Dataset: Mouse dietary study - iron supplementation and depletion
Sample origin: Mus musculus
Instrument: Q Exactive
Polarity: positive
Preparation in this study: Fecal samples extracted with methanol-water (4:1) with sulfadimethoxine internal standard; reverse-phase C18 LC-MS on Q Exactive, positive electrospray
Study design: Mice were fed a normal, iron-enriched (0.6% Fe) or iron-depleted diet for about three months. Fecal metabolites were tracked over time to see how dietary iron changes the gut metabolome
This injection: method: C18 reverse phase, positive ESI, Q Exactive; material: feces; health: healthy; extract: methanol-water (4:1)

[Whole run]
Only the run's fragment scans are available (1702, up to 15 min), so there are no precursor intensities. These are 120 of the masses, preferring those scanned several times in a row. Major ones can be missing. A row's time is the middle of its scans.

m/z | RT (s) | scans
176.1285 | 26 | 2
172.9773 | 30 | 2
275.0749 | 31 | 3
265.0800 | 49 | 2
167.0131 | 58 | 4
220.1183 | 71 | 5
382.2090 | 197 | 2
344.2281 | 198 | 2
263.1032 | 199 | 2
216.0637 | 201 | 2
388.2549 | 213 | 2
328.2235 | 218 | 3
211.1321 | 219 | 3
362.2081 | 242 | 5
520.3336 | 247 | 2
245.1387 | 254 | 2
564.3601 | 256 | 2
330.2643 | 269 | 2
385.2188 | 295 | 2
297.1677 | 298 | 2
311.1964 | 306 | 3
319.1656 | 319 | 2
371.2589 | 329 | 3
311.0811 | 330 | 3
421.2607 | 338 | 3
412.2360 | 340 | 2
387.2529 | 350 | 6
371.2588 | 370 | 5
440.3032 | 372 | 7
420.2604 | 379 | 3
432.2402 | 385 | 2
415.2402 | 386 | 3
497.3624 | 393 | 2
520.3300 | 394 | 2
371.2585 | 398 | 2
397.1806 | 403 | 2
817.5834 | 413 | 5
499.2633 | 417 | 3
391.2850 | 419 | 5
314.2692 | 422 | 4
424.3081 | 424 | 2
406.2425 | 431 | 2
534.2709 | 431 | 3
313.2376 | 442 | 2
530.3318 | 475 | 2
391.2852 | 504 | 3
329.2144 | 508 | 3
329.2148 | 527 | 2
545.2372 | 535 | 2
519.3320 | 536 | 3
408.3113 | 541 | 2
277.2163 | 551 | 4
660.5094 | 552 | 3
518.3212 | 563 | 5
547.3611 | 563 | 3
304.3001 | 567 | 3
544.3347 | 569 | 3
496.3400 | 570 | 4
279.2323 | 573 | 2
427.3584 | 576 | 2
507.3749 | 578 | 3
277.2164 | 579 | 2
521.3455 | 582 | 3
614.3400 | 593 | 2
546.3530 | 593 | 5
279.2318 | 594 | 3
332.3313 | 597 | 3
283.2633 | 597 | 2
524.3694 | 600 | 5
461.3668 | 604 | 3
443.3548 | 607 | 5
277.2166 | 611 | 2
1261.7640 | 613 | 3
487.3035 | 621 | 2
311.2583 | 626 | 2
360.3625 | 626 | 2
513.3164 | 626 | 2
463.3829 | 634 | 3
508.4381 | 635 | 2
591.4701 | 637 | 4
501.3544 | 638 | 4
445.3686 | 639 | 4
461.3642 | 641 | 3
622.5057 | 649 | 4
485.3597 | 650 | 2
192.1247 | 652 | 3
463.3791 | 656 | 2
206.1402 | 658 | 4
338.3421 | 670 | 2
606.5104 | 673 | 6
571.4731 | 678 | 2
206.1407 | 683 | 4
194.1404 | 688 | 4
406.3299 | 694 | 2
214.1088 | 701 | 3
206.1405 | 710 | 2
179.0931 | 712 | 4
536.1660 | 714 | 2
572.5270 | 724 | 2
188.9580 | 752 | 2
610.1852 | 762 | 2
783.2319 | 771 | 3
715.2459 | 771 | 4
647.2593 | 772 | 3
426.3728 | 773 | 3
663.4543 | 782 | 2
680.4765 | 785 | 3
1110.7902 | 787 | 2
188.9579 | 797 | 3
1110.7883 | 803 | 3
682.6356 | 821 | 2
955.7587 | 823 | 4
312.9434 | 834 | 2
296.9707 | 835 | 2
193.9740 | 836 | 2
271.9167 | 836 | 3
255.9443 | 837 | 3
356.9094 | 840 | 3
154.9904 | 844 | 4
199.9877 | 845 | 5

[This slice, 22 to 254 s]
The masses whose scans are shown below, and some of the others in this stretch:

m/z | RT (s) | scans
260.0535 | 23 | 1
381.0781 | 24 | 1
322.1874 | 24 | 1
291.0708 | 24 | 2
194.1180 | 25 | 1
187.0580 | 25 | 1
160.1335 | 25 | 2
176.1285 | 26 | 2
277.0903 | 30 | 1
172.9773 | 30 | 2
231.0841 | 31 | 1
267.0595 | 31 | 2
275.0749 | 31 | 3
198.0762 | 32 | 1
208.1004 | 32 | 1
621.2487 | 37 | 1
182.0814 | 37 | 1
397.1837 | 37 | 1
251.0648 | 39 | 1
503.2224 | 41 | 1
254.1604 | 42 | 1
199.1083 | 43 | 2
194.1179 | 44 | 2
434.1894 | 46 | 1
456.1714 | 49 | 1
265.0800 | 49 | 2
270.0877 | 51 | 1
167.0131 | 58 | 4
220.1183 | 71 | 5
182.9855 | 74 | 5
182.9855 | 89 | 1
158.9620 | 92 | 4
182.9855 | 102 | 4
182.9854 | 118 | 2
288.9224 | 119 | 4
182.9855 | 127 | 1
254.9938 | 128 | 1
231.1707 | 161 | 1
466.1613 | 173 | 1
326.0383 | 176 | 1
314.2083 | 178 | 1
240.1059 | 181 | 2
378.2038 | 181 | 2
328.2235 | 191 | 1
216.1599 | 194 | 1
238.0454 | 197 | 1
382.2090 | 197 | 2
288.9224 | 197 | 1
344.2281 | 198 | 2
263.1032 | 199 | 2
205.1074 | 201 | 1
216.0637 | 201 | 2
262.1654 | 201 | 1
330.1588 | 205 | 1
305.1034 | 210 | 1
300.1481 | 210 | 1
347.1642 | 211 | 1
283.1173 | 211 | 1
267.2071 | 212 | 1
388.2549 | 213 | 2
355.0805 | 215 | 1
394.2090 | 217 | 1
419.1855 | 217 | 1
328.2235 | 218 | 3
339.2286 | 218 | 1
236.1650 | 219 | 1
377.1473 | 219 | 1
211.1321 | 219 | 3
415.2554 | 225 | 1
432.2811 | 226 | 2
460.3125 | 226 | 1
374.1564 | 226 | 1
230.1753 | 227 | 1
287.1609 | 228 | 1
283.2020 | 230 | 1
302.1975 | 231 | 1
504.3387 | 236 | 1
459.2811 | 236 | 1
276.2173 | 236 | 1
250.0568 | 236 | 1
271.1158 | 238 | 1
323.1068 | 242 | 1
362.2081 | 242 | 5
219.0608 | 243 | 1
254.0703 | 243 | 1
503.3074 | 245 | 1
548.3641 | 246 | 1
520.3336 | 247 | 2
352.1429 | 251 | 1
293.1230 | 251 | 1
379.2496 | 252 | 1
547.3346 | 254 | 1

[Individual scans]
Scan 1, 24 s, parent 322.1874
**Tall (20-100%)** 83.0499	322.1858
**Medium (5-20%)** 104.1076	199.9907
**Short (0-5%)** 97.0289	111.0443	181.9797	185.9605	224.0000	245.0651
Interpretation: Formula candidates: C14H28NO7+, score 0.30. By mass alone: 104.1076 C5H14NO+, 83.0499 C5H7O+.

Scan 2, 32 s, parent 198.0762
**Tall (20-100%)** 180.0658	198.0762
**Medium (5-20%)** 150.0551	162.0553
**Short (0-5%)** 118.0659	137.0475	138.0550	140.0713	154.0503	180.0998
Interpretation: Ion C9H12NO4+, likely [M+H]+ of C9H11NO4; structure open.
Ranked candidates for C9H11NO4 [M+H]+:
  3-hydroxy-2-(4-hydroxyanilino)propanoic acid, O=C(O)C(CO)Nc1ccc(O)cc1: 0.22
  O=C(O)c1ccc(O)c(NCCO)c1 (in silico): 0.11
  something else: 0.67
Peak formulas, by exact mass:
  198.0762 C9H12NO4+ (precursor)
  180.0658 C9H10NO3+
  162.0553 C9H8NO2+
  150.0551 C8H8NO2+

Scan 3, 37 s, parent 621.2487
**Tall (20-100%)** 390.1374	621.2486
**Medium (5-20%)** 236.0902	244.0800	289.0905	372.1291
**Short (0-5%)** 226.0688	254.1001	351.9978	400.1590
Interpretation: Formula candidates: C30H41N2O10S+, score 0.08.

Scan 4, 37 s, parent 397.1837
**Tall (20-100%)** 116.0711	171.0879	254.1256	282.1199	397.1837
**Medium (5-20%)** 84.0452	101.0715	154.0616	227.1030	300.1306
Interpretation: Ion C16H25N6O6+, likely [M+H]+ of C16H24N6O6; structure open. Likely class: Carboxylic acids and derivatives.
Peak formulas, by exact mass:
  397.1837 C16H25N6O6+ (precursor)
  300.1306 C11H18N5O5+
  282.1199 C11H16N5O4+
  254.1256 C10H16N5O3+
  227.1030 C10H15N2O4+
  171.0879 C6H11N4O2+
  154.0616 C6H8N3O2+
  116.0711 C5H10NO2+
  101.0715 C4H9N2O+
  84.0452 C4H6NO+

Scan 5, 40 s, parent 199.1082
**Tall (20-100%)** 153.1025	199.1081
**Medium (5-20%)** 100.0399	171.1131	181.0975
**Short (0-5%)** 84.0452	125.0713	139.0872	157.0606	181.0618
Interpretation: Composition C9H15N2O3+; not identified further. Likely class: Carboxylic acids and derivatives.
Peak formulas, by exact mass:
  199.1081 C9H15N2O3+ (precursor)
  181.0975 C9H13N2O2+
  171.1131 C8H15N2O2+
  157.0606 C6H9N2O3+
  153.1025 C8H13N2O+
  139.0872 C7H11N2O+
  125.0713 C6H9N2O+
  100.0399 C4H6NO2+
  84.0452 C4H6NO+

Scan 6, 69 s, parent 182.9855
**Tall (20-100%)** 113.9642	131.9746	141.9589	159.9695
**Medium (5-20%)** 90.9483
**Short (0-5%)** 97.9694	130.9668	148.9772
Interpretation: Likely inorganic or metal-containing ion.

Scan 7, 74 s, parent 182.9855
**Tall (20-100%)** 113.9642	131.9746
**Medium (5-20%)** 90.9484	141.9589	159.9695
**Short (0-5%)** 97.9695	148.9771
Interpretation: Likely inorganic or metal-containing ion.

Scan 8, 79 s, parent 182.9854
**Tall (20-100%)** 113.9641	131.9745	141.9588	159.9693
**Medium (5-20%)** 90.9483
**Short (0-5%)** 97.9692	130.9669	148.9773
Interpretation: Likely inorganic or metal-containing ion.

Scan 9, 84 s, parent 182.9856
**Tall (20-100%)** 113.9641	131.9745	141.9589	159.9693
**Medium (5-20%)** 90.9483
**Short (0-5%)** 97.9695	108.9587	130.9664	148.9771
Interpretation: Likely inorganic or metal-containing ion.

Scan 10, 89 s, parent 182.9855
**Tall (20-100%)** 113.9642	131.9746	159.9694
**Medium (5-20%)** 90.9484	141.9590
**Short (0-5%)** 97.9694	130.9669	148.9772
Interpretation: Likely inorganic or metal-containing ion.

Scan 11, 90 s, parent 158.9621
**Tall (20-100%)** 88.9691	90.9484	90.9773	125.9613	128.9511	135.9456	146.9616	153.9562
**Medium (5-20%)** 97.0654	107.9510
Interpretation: Likely salt cluster ion.

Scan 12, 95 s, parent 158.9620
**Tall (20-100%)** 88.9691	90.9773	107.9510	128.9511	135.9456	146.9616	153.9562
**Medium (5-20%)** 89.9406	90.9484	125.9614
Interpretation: Likely salt cluster ion.

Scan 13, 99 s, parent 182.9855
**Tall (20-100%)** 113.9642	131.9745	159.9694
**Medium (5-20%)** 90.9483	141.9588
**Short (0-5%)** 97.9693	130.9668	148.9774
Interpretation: Likely inorganic or metal-containing ion.

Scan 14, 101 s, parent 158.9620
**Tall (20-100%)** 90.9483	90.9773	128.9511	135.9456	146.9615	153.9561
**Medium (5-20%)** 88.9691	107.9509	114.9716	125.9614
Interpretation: Likely salt cluster ion.

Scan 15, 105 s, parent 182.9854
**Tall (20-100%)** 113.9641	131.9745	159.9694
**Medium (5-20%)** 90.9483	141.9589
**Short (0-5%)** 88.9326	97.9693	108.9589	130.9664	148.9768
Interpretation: Likely inorganic or metal-containing ion.

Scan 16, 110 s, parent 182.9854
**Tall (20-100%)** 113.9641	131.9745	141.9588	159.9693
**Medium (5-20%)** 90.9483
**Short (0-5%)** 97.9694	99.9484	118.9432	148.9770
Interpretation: Likely inorganic or metal-containing ion.

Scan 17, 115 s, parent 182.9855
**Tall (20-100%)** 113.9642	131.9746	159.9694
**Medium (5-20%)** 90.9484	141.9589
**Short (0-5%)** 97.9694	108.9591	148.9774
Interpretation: Likely inorganic or metal-containing ion.

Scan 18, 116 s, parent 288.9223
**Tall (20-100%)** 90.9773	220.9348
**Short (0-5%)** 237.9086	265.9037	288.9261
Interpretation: Likely inorganic or metal-containing ion.

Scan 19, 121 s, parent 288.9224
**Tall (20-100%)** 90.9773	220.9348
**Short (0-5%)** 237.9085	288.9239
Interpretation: Likely inorganic or metal-containing ion. This scan alone may not settle the call.

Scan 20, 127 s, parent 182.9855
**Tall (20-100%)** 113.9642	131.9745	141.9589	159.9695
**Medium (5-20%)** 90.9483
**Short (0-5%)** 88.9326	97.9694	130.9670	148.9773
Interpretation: Likely inorganic or metal-containing ion.

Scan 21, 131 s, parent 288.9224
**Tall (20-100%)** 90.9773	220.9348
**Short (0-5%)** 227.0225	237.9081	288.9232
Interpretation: Likely inorganic or metal-containing ion. This scan alone may not settle the call.

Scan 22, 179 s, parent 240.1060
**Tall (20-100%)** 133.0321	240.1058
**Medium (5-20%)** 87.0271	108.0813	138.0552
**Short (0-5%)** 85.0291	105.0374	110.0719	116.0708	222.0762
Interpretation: Ion C12H18NO2S+, likely [M+H]+ of C12H17NO2S; structure open. Likely class: Carboxylic acids and derivatives.
Peak formulas, by exact mass:
  240.1058 C12H18NO2S+ (precursor)
  138.0552 C7H8NO2+
  133.0321 C5H9O2S+
  108.0813 C7H10N+
  87.0271 C4H7S+

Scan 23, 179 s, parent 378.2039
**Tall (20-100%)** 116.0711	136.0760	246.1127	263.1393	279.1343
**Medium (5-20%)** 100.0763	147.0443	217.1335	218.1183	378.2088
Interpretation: Tentatively Val-Tyr-Pro, CC(C)C(N)C(=O)NC(Cc1ccc(O)cc1)C(=O)N1CCCC1C(=O)O or a related isomer (C19H27N3O5, [M+H]+). Likely class: Carboxylic acids and derivatives.
Ranked candidates for C19H27N3O5 [M+H]+:
  Val-Tyr-Pro, CC(C)C(N)C(=O)NC(Cc1ccc(O)cc1)C(=O)N1CCCC1C(=O)O: 0.13
  NCCCCC(=O)NC(Cc1ccc(O)cc1)C(=O)N1CCCC1C(=O)O (in silico): 0.11
  Tyr-Val-Pro, CC(C)C(NC(=O)C(N)Cc1ccc(O)cc1)C(=O)N1CCCC1C(=O)O: 0.07
  something else: 0.69
Peak formulas, by exact mass:
  279.1343 C14H19N2O4+
  263.1393 C14H19N2O3+
  246.1127 C14H16NO3+
  218.1183 C13H16NO2+
  217.1335 C13H17N2O+
  147.0443 C9H7O2+
  136.0760 C8H10NO+
  116.0711 C5H10NO2+
  100.0763 C5H10NO+

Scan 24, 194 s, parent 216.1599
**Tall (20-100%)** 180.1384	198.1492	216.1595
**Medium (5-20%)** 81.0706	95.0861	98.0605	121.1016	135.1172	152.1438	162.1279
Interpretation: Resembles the [M+H]+ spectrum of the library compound (CC(O)CNCCCCCC(=O)O, m/z 190.1438); the precursor differs by +C2H2. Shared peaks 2, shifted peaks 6. Likely C11H21NO3, observed as [M+H]+. The scaffold is a hypothesis.
Peak formulas, by exact mass:
  216.1595 C11H22NO3+ (precursor)
  198.1492 C11H20NO2+
  180.1384 C11H18NO+
  162.1279 C11H16N+
  152.1438 C10H18N+
  95.0861 C7H11+

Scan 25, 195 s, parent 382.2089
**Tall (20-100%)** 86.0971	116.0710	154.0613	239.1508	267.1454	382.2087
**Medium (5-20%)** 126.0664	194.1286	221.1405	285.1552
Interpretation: Formula candidates: C17H28N5O5+, score 0.24. By mass alone: 154.0613 C6H8N3O2+, 126.0664 C5H8N3O+, 116.0710 C5H10NO2+, 86.0971 C5H12N+.

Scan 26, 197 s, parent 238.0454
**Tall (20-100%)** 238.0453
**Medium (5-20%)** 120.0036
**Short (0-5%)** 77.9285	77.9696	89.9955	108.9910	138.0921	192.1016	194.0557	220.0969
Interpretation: Losses from the precursor: CO2 to 194.0557.

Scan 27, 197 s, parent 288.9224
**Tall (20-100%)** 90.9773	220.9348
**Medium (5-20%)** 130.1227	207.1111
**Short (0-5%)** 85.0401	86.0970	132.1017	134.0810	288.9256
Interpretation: Likely inorganic or metal-containing ion. This scan alone may not settle the call.

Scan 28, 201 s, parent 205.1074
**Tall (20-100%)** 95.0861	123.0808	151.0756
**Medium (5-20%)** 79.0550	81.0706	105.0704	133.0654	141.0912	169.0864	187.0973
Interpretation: Ion C9H17O5+, likely [M+H]+ of C9H16O5; structure open.
Ranked candidates for C9H16O5 [M+H]+:
  4-hydroxynonanedioic acid, O=C(O)CCCCC(O)CCC(=O)O: 0.15
  3-hydroxynonanedioic acid, O=C(O)CCCCCC(O)CC(=O)O (in silico): 0.08
  2-hydroxynonanedioic acid, O=C(O)CCCCCCC(O)C(=O)O: 0.07
  something else: 0.70
Peak formulas, by exact mass:
  187.0973 C9H15O4+
  169.0864 C9H13O3+
  151.0756 C9H11O2+
  141.0912 C8H13O2+
  133.0654 C9H9O+
  123.0808 C8H11O+
  105.0704 C8H9+
  95.0861 C7H11+
  81.0706 C6H9+
  79.0550 C6H7+

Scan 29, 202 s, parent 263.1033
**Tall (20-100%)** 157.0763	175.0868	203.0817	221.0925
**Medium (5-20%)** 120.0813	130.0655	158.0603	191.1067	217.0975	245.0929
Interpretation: Ion C13H15N2O4+, likely [M+H]+ of C13H14N2O4; structure open. Likely class: Indoles and derivatives.
Ranked candidates for C13H14N2O4 [M+H]+:
  CC(=O)N1C(C(=O)O)CC2(O)c3ccccc3NC12: 0.40
  2-acetamido-3-(2-oxo-1,3-dihydroindol-3-yl)propanoic acid, CC(=O)NC(CC1C(=O)Nc2ccccc21)C(=O)O: 0.16
  something else: 0.44
Peak formulas, by exact mass:
  245.0929 C13H13N2O3+
  221.0925 C11H13N2O3+
  217.0975 C12H13N2O2+
  203.0817 C11H11N2O2+
  191.1067 C12H15O2+
  175.0868 C10H11N2O+
  158.0603 C10H8NO+
  157.0763 C10H9N2+
  130.0655 C9H8N+
  120.0813 C8H10N+

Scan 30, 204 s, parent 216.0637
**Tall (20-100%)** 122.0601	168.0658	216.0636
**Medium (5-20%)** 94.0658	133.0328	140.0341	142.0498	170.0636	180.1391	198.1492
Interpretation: By mass alone: 142.0498 C6H8NO3+, 140.0341 C6H6NO3+, 94.0658 C6H8N+.

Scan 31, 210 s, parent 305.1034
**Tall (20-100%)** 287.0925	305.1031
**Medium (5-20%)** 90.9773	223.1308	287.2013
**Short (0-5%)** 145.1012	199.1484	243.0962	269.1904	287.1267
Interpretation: Ion C11H22NaO6S+, likely [M+Na]+ of C11H22O6S; structure open.
Peak formulas, by exact mass:
  305.1031 C11H22NaO6S+ (precursor)
  287.0925 C11H20NaO5S+
  223.1308 C11H20NaO3+

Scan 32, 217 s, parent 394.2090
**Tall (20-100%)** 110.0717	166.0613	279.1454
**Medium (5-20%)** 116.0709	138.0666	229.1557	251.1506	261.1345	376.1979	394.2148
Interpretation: Ion C18H28N5O5+, likely [M+H]+ of C18H27N5O5; structure open. Likely class: Carboxylic acids and derivatives.
Ranked candidates for C18H27N5O5 [M+H]+:
  CC(C)CC(NC(=O)C(Cc1cnc[nH]1)NC=O)C(=O)N1CCCC1C(=O)O (in silico): 0.07
  CCC(C)C(NC=O)C(=O)NC(Cc1cnc[nH]1)C(=O)N1CCCC1C(=O)O (in silico): 0.03
  something else: 0.90
Peak formulas, by exact mass:
  394.2148 C18H28N5O5+ (precursor)
  376.1979 C18H26N5O4+
  279.1454 C13H19N4O3+
  261.1345 C13H17N4O2+
  251.1506 C12H19N4O2+
  229.1557 C11H21N2O3+
  166.0613 C7H8N3O2+
  138.0666 C6H8N3O+
  116.0709 C5H10NO2+
  110.0717 C5H8N3+

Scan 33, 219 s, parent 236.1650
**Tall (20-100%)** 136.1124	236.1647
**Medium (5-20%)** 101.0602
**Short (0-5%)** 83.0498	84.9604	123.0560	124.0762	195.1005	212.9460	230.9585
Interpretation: Composition C14H22NO2+; not identified further.
Peak formulas, by exact mass:
  236.1647 C14H22NO2+ (precursor)
  136.1124 C9H14N+
  101.0602 C5H9O2+
  83.0498 C5H7O+

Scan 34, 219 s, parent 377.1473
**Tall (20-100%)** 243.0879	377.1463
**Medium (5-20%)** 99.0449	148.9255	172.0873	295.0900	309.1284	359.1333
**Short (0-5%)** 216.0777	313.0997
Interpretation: Level 3: C17H20N4O6 | [M+H]+ | Riboflavin or isomer | Cc1cc2nc3c(=O)[nH]c(=O)nc-3n(CC(O)C(O)C(O)CO)c2cc1C. Compound class: Organoheterocyclic compounds / Pteridines and derivatives.
Peak formulas, by exact mass:
  377.1463 C17H21N4O6+ (precursor)
  216.0777 C11H10N3O2+
  172.0873 C10H10N3+
  99.0449 C5H7O2+

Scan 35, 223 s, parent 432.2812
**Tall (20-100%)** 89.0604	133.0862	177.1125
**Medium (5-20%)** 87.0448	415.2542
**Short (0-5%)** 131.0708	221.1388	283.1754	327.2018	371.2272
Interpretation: Likely Nonaethylene glycol, OCCOCCOCCOCCOCCOCCOCCOCCOCCO (C18H38O10, [M+NH4]+). Likely class: Organooxygen compounds.
Ranked candidates for C18H38O10 [M+NH4]+:
  Nonaethylene glycol, OCCOCCOCCOCCOCCOCCOCCOCCOCCO: 0.88
  something else: 0.12
Peak formulas, by exact mass:
  415.2542 C18H39O10+
  177.1125 C8H17O4+
  133.0862 C6H13O3+
  89.0604 C4H9O2+
  87.0448 C4H7O2+

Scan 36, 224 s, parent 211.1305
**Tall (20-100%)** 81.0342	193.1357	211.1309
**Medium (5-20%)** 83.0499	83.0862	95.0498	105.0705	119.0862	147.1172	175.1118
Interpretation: By mass alone: 83.0862 C6H11+.

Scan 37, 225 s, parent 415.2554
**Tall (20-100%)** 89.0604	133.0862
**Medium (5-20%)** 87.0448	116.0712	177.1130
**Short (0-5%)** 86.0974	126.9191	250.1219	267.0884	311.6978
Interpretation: Comes out with scan 35, and the two masses fit one molecule, C18H38O10, as [M+NH4]+ there and [M+H]+ here. [M+H]+ of C18H38O10: Nonaethylene glycol, OCCOCCOCCOCCOCCOCCOCCOCCOCCO. Likely class: Organooxygen compounds.
Ranked candidates for C18H38O10 [M+H]+:
  Nonaethylene glycol, OCCOCCOCCOCCOCCOCCOCCOCCOCCO: 0.91
  something else: 0.09
Peak formulas, by exact mass:
  177.1130 C8H17O4+
  133.0862 C6H13O3+
  89.0604 C4H9O2+
  87.0448 C4H7O2+

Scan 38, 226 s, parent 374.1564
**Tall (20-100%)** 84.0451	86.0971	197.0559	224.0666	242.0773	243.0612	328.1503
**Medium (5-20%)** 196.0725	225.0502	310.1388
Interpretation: Ion C15H24N3O8+, likely [M+H]+ of C15H23N3O8; structure open.
Peak formulas, by exact mass:
  328.1503 C14H22N3O6+
  243.0612 C9H11N2O6+
  242.0773 C9H12N3O5+
  224.0666 C9H10N3O4+
  197.0559 C8H9N2O4+
  196.0725 C8H10N3O3+
  86.0971 C5H12N+
  84.0451 C4H6NO+

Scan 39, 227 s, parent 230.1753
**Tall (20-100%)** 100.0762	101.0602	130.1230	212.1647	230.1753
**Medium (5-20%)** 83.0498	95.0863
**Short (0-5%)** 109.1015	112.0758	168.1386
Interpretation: Composition C12H24NO3+; not identified further.
Peak formulas, by exact mass:
  230.1753 C12H24NO3+ (precursor)
  212.1647 C12H22NO2+
  130.1230 C7H16NO+
  109.1015 C8H13+
  101.0602 C5H9O2+
  100.0762 C5H10NO+
  95.0863 C7H11+
  83.0498 C5H7O+

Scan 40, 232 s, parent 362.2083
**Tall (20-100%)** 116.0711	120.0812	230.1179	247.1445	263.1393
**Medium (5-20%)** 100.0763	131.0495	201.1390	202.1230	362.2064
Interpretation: Tentatively Val-Phe-Pro, CC(C)C(N)C(=O)NC(Cc1ccccc1)C(=O)N1CCCC1C(=O)O or a related isomer (C19H27N3O4, [M+H]+). Likely class: Carboxylic acids and derivatives.
Peak formulas, by exact mass:
  362.2064 C19H28N3O4+ (precursor)
  263.1393 C14H19N2O3+
  247.1445 C14H19N2O2+
  230.1179 C14H16NO2+
  202.1230 C13H16NO+
  201.1390 C13H17N2+
  131.0495 C9H7O+
  120.0812 C8H10N+
  116.0711 C5H10NO2+
  100.0763 C5H10NO+

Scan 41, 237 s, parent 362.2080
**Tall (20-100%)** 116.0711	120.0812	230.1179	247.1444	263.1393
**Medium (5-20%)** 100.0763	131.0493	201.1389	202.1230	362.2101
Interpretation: Tentatively Val-Phe-Pro, CC(C)C(N)C(=O)NC(Cc1ccccc1)C(=O)N1CCCC1C(=O)O or a related isomer (C19H27N3O4, [M+H]+). Likely class: Carboxylic acids and derivatives.
Peak formulas, by exact mass:
  362.2101 C19H28N3O4+ (precursor)
  263.1393 C14H19N2O3+
  247.1444 C14H19N2O2+
  230.1179 C14H16NO2+
  202.1230 C13H16NO+
  201.1389 C13H17N2+
  131.0493 C9H7O+
  120.0812 C8H10N+
  116.0711 C5H10NO2+
  100.0763 C5H10NO+

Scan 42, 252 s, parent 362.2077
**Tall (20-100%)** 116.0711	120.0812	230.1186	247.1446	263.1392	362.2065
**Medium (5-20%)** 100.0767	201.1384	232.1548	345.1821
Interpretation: Tentatively Val-Phe-Pro, CC(C)C(N)C(=O)NC(Cc1ccccc1)C(=O)N1CCCC1C(=O)O or a related isomer (C19H27N3O4, [M+H]+). Likely class: Carboxylic acids and derivatives.
Peak formulas, by exact mass:
  362.2065 C19H28N3O4+ (precursor)
  345.1821 C19H25N2O4+
  263.1392 C14H19N2O3+
  247.1446 C14H19N2O2+
  232.1548 C11H22NO4+
  230.1186 C14H16NO2+
  120.0812 C8H10N+
  116.0711 C5H10NO2+
  100.0767 C5H10NO+

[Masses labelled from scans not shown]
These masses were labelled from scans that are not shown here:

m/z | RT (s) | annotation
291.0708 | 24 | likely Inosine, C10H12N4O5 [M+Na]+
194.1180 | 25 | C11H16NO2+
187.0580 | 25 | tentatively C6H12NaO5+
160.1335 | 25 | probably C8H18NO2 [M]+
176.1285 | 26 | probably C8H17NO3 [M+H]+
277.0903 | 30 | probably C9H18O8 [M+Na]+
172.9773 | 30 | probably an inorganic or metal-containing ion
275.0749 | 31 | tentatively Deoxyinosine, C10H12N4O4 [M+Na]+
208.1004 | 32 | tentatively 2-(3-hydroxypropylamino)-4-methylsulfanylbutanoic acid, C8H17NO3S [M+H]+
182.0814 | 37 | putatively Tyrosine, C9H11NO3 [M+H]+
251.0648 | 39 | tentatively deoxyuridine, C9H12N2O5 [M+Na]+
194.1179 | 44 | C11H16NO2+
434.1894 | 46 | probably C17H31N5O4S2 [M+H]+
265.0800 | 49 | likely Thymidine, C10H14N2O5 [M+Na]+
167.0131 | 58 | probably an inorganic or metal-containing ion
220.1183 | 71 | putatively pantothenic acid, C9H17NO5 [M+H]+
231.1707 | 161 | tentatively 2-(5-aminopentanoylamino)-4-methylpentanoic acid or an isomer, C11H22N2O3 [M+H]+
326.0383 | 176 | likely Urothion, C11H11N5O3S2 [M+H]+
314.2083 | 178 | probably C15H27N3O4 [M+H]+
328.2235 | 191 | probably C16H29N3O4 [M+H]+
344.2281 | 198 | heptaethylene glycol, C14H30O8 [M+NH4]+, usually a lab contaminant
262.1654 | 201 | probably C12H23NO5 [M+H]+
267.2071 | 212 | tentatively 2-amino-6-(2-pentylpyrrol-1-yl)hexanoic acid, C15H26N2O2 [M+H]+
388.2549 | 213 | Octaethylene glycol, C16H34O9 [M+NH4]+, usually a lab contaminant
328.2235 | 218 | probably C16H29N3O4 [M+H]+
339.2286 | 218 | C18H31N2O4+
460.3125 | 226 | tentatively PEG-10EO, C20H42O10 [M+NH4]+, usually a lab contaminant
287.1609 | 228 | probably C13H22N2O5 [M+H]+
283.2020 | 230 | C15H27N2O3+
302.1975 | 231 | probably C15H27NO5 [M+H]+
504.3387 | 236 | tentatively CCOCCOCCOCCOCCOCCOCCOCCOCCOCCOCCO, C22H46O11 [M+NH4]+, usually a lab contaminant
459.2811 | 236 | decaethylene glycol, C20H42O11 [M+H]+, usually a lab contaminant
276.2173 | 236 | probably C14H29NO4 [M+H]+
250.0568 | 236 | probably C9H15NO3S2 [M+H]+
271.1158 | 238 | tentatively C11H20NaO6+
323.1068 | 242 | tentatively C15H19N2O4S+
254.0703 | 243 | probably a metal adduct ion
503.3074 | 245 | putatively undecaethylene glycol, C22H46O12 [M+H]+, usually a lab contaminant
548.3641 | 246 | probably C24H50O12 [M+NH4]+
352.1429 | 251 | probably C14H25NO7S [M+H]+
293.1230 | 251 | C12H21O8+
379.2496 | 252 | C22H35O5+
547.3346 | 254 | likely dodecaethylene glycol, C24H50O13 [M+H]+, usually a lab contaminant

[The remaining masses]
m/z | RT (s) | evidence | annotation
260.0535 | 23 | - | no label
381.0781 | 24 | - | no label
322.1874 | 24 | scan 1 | no label
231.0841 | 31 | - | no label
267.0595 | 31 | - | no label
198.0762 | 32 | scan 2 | probably C9H11NO4 [M+H]+
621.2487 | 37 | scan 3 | no label
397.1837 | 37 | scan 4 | probably C16H24N6O6 [M+H]+
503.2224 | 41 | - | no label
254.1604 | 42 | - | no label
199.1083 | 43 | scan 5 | C9H15N2O3+
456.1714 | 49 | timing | probably [M+Na]+ of the molecule that gives 434.1894 (C17H31N5O4S2)
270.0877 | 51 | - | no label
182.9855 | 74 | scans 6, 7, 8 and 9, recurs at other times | probably an inorganic or metal-containing ion (perhaps background, or a peak's tail)
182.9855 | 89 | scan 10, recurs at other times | probably an inorganic or metal-containing ion (perhaps background, or a peak's tail)
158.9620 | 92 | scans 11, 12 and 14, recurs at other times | probably a salt cluster ion (perhaps background, or a peak's tail)
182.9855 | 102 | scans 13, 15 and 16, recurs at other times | probably an inorganic or metal-containing ion (perhaps background, or a peak's tail)
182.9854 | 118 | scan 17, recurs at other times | probably an inorganic or metal-containing ion (perhaps background, or a peak's tail)
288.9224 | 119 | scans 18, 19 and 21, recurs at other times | probably an inorganic or metal-containing ion (perhaps background, or a peak's tail)
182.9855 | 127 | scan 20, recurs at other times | probably an inorganic or metal-containing ion (perhaps background, or a peak's tail)
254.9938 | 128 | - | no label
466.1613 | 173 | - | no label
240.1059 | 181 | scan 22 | probably C12H17NO2S [M+H]+
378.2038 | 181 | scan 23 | tentatively Val-Tyr-Pro or an isomer, C19H27N3O5 [M+H]+
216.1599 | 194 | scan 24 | probably C11H21NO3 [M+H]+
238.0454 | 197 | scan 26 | no label
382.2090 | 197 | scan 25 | no label
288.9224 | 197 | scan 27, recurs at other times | probably an inorganic or metal-containing ion (perhaps background, or a peak's tail)
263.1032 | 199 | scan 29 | probably C13H14N2O4 [M+H]+
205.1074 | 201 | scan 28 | probably C9H16O5 [M+H]+
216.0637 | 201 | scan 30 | no label
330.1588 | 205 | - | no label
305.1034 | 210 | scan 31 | probably C11H22O6S [M+Na]+
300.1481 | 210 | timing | probably [M+NH4]+ of the molecule that gives 305.1034 (C11H22O6S)
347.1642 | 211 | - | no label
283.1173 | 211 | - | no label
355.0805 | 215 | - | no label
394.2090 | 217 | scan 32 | probably C18H27N5O5 [M+H]+
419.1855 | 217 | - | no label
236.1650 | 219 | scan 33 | C14H22NO2+
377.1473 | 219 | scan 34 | tentatively Riboflavin or an isomer, C17H20N4O6 [M+H]+
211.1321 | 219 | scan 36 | no label
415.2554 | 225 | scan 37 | Nonaethylene glycol, C18H38O10 [M+H]+, usually a lab contaminant
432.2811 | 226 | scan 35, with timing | probably [M+NH4]+ of the molecule that gives 415.2554 (Nonaethylene glycol), usually a lab contaminant
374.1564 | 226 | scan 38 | probably C15H23N3O8 [M+H]+
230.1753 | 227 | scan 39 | C12H24NO3+
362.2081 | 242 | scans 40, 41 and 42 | tentatively Val-Phe-Pro or an isomer, C19H27N3O4 [M+H]+
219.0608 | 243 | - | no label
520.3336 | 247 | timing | probably [M+NH4]+ of the molecule that gives 503.3074 (putatively undecaethylene glycol), usually a lab contaminant

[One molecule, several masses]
- At 46 s, 2 masses probably come from one molecule, C17H31N5O4S2: 434.1894 [M+H]+ and 456.1714 [M+Na]+.
- At 210 s, 2 masses probably come from one molecule, C11H22O6S: 305.1034 [M+Na]+ and 300.1481 [M+NH4]+.
- At 225 s, 2 masses probably come from one molecule, Nonaethylene glycol (C18H38O10), usually a lab contaminant: 415.2554 [M+H]+ and 432.2811 [M+NH4]+.
- At 245 s, 2 masses probably come from one molecule, putatively undecaethylene glycol (C22H46O12), usually a lab contaminant: 503.3074 [M+H]+ and 520.3336 [M+NH4]+.